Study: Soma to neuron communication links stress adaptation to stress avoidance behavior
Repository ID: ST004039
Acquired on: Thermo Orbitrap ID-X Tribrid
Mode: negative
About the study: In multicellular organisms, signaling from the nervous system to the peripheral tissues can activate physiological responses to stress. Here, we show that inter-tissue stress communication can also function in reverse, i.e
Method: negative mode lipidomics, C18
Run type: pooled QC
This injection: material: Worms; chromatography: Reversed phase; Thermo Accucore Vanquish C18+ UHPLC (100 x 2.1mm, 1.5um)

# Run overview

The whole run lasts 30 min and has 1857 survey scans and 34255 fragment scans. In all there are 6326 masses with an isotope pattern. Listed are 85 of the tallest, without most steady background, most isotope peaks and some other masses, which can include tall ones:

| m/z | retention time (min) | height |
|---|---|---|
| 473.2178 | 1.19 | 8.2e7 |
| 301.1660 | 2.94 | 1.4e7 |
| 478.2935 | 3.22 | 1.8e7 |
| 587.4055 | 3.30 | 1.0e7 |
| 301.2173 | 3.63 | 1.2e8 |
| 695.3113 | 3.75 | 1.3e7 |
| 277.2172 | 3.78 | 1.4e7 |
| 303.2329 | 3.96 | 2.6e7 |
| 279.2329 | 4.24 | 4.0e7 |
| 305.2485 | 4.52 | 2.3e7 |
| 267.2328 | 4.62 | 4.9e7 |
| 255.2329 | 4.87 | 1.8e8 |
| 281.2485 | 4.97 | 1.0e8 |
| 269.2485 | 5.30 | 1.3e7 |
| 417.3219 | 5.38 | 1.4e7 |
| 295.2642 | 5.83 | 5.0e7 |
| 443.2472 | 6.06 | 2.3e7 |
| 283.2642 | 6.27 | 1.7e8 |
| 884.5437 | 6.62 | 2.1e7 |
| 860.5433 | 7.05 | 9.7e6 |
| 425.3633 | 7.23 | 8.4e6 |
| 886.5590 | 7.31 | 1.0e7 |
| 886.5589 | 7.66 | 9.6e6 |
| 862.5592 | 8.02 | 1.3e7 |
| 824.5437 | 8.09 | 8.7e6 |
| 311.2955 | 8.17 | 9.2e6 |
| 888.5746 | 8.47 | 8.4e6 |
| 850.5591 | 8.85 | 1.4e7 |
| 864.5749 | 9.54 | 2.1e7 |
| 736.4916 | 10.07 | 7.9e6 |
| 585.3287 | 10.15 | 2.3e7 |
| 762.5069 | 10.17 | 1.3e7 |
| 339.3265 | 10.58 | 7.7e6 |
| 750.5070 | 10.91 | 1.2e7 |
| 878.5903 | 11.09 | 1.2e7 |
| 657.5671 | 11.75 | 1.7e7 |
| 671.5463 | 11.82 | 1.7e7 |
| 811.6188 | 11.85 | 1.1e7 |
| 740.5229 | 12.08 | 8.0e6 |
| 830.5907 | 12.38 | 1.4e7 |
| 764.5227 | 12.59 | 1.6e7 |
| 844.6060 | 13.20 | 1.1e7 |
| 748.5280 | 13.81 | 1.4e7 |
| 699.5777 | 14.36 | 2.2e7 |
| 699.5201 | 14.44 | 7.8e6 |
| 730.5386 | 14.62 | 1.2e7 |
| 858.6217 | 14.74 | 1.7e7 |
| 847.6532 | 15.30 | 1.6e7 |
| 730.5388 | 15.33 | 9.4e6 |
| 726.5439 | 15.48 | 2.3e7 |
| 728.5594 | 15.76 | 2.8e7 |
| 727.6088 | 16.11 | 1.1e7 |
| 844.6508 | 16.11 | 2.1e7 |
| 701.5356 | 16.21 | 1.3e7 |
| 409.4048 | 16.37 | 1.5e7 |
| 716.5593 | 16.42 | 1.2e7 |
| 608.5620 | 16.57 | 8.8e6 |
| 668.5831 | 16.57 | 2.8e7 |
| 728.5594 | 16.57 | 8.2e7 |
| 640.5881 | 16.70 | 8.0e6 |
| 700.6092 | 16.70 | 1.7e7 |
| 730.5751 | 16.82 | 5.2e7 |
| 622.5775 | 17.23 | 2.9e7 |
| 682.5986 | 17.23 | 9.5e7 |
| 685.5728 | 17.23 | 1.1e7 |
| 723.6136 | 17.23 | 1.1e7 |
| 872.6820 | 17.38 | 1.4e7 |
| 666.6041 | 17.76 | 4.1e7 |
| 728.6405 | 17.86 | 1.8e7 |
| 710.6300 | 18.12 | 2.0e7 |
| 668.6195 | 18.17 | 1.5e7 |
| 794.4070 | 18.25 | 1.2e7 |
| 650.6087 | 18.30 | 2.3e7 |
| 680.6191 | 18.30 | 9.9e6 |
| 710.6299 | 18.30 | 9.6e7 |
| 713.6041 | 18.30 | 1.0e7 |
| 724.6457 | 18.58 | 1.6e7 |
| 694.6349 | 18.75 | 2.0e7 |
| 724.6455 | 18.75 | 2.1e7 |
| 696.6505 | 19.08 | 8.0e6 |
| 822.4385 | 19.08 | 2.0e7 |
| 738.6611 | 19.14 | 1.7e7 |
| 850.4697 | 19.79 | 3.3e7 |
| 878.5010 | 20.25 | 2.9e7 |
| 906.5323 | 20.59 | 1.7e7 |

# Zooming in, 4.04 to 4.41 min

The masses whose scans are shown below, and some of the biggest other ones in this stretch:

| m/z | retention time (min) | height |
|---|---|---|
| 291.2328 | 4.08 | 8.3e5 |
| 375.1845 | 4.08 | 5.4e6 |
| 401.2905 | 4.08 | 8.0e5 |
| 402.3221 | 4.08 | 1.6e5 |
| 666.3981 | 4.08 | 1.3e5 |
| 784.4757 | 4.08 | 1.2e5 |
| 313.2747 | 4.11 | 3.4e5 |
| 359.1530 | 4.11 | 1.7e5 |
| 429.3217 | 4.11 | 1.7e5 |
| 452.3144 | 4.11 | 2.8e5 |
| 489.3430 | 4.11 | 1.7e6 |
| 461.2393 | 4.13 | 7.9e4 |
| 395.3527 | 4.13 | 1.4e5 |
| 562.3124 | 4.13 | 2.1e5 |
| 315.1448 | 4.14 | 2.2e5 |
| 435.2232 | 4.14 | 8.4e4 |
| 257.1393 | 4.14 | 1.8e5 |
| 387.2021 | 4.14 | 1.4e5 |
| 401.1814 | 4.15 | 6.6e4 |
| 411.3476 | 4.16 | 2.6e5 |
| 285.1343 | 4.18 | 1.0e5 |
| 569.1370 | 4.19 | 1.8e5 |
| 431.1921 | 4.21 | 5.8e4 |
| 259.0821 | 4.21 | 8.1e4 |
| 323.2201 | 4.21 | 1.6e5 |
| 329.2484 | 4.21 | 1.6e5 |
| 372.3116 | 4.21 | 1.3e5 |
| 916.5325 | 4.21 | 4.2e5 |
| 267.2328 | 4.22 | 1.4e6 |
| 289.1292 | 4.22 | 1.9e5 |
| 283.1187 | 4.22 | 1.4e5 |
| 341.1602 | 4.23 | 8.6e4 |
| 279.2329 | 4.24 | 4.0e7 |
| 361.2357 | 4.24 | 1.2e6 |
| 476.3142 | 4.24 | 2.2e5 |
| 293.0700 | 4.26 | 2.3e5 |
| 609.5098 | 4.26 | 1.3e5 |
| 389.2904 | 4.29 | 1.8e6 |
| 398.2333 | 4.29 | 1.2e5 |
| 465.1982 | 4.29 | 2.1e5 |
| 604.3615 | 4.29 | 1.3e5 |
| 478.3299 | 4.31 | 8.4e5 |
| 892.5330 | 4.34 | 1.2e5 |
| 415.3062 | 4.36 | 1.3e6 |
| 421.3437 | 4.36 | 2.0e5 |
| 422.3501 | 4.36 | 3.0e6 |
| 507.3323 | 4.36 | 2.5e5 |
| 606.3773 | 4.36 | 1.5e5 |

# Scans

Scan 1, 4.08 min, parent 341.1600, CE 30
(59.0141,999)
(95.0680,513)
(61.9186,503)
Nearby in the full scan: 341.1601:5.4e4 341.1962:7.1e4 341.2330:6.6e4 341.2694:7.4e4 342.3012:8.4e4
Best ion formula, uncertain: C17H25O7-. The spectrum may be mixed.

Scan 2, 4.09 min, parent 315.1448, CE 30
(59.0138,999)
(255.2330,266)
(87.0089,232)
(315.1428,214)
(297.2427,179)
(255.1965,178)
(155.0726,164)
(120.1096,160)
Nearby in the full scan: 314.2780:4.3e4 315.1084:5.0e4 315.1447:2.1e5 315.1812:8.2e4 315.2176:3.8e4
Best ion formula, uncertain: C15H23O7-. This scan alone may not settle the call. (p = 0.71).
Fragment ions: 315.1428 C15H23O7- (precursor) | 87.0089 C3H3O3- | 59.0138 C2H3O2-

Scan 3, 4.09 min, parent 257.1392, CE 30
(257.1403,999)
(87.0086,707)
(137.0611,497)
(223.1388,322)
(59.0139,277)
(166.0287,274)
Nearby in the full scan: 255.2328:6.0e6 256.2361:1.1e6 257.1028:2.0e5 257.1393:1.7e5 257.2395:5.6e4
Best ion formula, uncertain: C13H21O5-. (p = 0.77) The spectrum may be mixed.
Fragment ions: 257.1403 C13H21O5- (precursor) | 137.0611 C8H9O2- | 87.0086 C3H3O3- | 59.0139 C2H3O2-

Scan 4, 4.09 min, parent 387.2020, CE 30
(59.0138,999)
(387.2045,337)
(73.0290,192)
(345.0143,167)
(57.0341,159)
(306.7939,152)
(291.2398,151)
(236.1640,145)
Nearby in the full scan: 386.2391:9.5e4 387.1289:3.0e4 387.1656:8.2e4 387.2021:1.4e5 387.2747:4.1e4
Composition C19H31O8-; not identified further. This scan alone may not settle the call. (p = 0.97) The spectrum may be mixed.
Fragment ions: 387.2045 C19H31O8- (precursor) | 73.0290 C3H5O2- | 59.0138 C2H3O2- | 57.0341 C3H5O-

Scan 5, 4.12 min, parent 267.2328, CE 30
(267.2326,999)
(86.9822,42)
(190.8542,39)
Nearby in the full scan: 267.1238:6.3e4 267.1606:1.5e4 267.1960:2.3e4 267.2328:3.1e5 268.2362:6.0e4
Composition C17H31O2-; not identified further. This scan alone may not settle the call.

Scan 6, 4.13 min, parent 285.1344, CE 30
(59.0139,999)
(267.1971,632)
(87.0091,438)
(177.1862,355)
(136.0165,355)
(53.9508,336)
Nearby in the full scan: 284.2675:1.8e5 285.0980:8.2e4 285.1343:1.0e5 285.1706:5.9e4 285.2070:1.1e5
Best ion formula, uncertain: C14H21O6-. This scan alone may not settle the call. (p = 0.89) The spectrum may be mixed.
Fragment ions: 136.0165 C7H4O3-• | 87.0091 C3H3O3- | 59.0139 C2H3O2-

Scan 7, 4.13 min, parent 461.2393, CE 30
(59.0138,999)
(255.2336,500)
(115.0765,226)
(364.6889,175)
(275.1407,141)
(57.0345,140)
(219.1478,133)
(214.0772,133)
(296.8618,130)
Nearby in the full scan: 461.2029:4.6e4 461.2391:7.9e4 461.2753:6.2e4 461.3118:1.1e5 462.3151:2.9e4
Composition C22H37O10-; not identified further. This scan alone may not settle the call. (p = 0.93) The spectrum may be mixed.
Fragment ions: 255.2336 C16H31O2- | 115.0765 C6H11O2- | 59.0138 C2H3O2- | 57.0345 C3H5O-

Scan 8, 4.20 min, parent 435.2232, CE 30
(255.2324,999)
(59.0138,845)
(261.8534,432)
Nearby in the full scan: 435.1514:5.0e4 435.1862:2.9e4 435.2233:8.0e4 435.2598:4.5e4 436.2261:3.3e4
Best ion formula, uncertain: C20H35O10-. Another ion of the same compound would help confirm this. (p = 0.69) The spectrum may be mixed.
Fragment ions: 255.2324 C16H31O2- | 59.0138 C2H3O2-

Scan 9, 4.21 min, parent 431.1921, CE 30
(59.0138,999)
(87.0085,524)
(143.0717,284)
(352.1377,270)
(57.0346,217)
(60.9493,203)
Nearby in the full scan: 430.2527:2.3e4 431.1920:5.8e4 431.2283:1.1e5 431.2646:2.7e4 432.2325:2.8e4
Composition C20H31O10-; not identified further. (p = 0.95).
Fragment ions: 143.0717 C7H11O3- | 87.0085 C3H3O3- | 59.0138 C2H3O2- | 57.0346 C3H5O-

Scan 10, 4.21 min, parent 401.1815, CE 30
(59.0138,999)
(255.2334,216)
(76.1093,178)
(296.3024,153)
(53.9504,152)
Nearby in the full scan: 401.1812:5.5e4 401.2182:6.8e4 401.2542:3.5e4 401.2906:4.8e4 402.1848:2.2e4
Best ion formula, uncertain: C19H29O9-. This scan alone may not settle the call. (p = 0.87) The spectrum may be mixed.
Fragment ions: 59.0138 C2H3O2-

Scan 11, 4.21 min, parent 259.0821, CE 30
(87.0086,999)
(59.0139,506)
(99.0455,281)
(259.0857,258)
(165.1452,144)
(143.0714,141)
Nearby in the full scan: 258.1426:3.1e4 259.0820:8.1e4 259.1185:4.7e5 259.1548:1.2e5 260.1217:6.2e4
C11H15O7-; most likely C11H16O7 as [M-H]-. No structure assigned. (p = 0.78) The spectrum may be mixed.
Fragment ions: 143.0714 C7H11O3- | 99.0455 C5H7O2- | 87.0086 C3H3O3- | 59.0139 C2H3O2-
Ranked candidates for C11H16O7 [M-H]-: 18% CC(=O)C1(O)OC(C)C(O)(C(C)=O)C1(O)C(C)=O | 12% CC(=O)OC1C(C)OC(O)(C(C)=O)C1(O)C(C)=O | 9% CCCCC(=O)OCC(O)C1OC(=O)C(O)=C1O | 61% none of these

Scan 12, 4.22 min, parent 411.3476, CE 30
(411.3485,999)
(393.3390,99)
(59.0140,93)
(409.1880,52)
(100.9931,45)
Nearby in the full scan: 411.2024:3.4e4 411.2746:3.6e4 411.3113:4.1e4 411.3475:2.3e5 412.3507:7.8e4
Composition C25H47O4-; not identified further.

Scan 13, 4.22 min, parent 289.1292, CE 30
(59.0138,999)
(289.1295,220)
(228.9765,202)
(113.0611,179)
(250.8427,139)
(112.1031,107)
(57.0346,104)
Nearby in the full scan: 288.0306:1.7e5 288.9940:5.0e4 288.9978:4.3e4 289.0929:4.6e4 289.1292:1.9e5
Best ion formula, uncertain: C13H21O7-. (p = 0.80) The spectrum may be mixed.
Fragment ions: 289.1295 C13H21O7- (precursor) | 113.0611 C6H9O2- | 59.0138 C2H3O2- | 57.0346 C3H5O-

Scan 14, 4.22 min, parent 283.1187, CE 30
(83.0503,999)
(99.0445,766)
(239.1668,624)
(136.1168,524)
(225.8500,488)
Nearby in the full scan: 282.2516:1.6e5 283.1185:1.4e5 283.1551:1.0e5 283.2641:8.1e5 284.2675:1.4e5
Best ion formula, uncertain: C14H19O6-. (p = 0.84) The spectrum may be mixed.
Fragment ions: 99.0445 C5H7O2- | 83.0503 C5H7O-

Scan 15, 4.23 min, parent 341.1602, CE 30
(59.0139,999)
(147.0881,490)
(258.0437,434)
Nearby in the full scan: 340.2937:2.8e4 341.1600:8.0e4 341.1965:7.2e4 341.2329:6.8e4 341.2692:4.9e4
C17H25O7-; most likely C17H26O7 as [M-H]-. No structure assigned. (p = 0.71) The spectrum may be mixed.
Fragment ions: 59.0139 C2H3O2-

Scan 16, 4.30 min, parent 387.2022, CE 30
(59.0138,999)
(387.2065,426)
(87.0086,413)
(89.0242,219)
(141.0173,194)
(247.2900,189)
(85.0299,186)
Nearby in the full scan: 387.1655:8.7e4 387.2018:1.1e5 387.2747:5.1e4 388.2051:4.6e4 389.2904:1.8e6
Composition C19H31O8-; not identified further. (p = 0.92).
Fragment ions: 387.2065 C19H31O8- (precursor) | 89.0242 C3H5O3- | 87.0086 C3H3O3- | 85.0299 C4H5O2- | 59.0138 C2H3O2-

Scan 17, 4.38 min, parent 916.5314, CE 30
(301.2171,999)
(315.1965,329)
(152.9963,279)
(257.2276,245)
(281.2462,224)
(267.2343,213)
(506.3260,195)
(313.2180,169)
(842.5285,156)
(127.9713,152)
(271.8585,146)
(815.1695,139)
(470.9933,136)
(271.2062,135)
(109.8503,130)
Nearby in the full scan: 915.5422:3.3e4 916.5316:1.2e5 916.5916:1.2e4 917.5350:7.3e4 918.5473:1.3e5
Composition C48H80NNaO12P-; not identified further. Another ion of the same compound would help confirm this. (p = 0.91).
Fragment ions: 315.1965 C20H27O3- | 313.2180 C21H29O2- | 301.2171 C20H29O2- | 281.2462 C16H34NaO2- | 271.2062 C19H27O- | 257.2276 C19H29-

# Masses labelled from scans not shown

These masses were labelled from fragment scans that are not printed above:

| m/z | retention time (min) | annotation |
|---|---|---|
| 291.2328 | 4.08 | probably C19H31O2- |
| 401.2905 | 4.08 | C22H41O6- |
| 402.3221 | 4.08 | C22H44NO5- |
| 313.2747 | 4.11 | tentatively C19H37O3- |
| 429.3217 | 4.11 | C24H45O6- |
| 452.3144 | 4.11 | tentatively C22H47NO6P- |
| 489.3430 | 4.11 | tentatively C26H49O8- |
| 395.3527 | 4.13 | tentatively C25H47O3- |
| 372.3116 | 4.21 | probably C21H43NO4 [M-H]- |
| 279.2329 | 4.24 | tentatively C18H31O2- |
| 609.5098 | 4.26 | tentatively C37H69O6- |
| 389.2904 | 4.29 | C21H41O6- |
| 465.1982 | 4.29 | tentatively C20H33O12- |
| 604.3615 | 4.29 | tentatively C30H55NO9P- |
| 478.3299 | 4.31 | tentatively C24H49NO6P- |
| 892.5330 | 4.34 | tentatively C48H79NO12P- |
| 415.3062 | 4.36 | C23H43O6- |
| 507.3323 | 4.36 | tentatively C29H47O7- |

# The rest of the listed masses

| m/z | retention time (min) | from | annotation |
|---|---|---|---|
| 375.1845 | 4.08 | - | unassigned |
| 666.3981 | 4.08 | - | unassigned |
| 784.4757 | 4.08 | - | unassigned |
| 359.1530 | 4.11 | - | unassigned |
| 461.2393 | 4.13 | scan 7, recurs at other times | probably C22H37O10- (the spectrum may be mixed) (perhaps background, or a peak's tail) |
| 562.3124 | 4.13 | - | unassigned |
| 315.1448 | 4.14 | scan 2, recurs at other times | tentatively C15H23O7- (perhaps background, or a peak's tail) |
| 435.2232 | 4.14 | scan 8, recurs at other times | tentatively C20H35O10- (the spectrum may be mixed) (perhaps background, or a peak's tail) |
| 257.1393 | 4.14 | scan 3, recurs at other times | tentatively C13H21O5- (the spectrum may be mixed) (perhaps background, or a peak's tail) |
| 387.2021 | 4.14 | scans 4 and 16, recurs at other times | probably C19H31O8- (the spectrum may be mixed) (perhaps background, or a peak's tail) |
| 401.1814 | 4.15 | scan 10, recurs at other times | tentatively C19H29O9- (the spectrum may be mixed) (perhaps background, or a peak's tail) |
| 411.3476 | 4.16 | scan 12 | probably C25H47O4- |
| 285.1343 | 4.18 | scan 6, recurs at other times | tentatively C14H21O6- (the spectrum may be mixed) (perhaps background, or a peak's tail) |
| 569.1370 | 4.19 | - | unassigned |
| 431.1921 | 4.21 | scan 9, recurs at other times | C20H31O10- (perhaps background, or a peak's tail) |
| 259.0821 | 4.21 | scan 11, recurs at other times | probably C11H16O7 [M-H]- (the spectrum may be mixed) (perhaps background, or a peak's tail) |
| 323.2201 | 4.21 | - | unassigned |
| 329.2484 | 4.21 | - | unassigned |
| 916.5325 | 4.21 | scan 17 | probably C48H80NNaO12P- |
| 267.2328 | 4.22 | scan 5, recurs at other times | probably C17H31O2- (perhaps background, or a peak's tail) |
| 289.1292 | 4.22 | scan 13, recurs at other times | tentatively C13H21O7- (the spectrum may be mixed) (perhaps background, or a peak's tail) |
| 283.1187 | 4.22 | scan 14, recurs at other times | tentatively C14H19O6- (the spectrum may be mixed) (perhaps background, or a peak's tail) |
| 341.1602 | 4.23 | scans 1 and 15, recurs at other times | probably C17H26O7 [M-H]- (the spectrum may be mixed) (perhaps background, or a peak's tail) |
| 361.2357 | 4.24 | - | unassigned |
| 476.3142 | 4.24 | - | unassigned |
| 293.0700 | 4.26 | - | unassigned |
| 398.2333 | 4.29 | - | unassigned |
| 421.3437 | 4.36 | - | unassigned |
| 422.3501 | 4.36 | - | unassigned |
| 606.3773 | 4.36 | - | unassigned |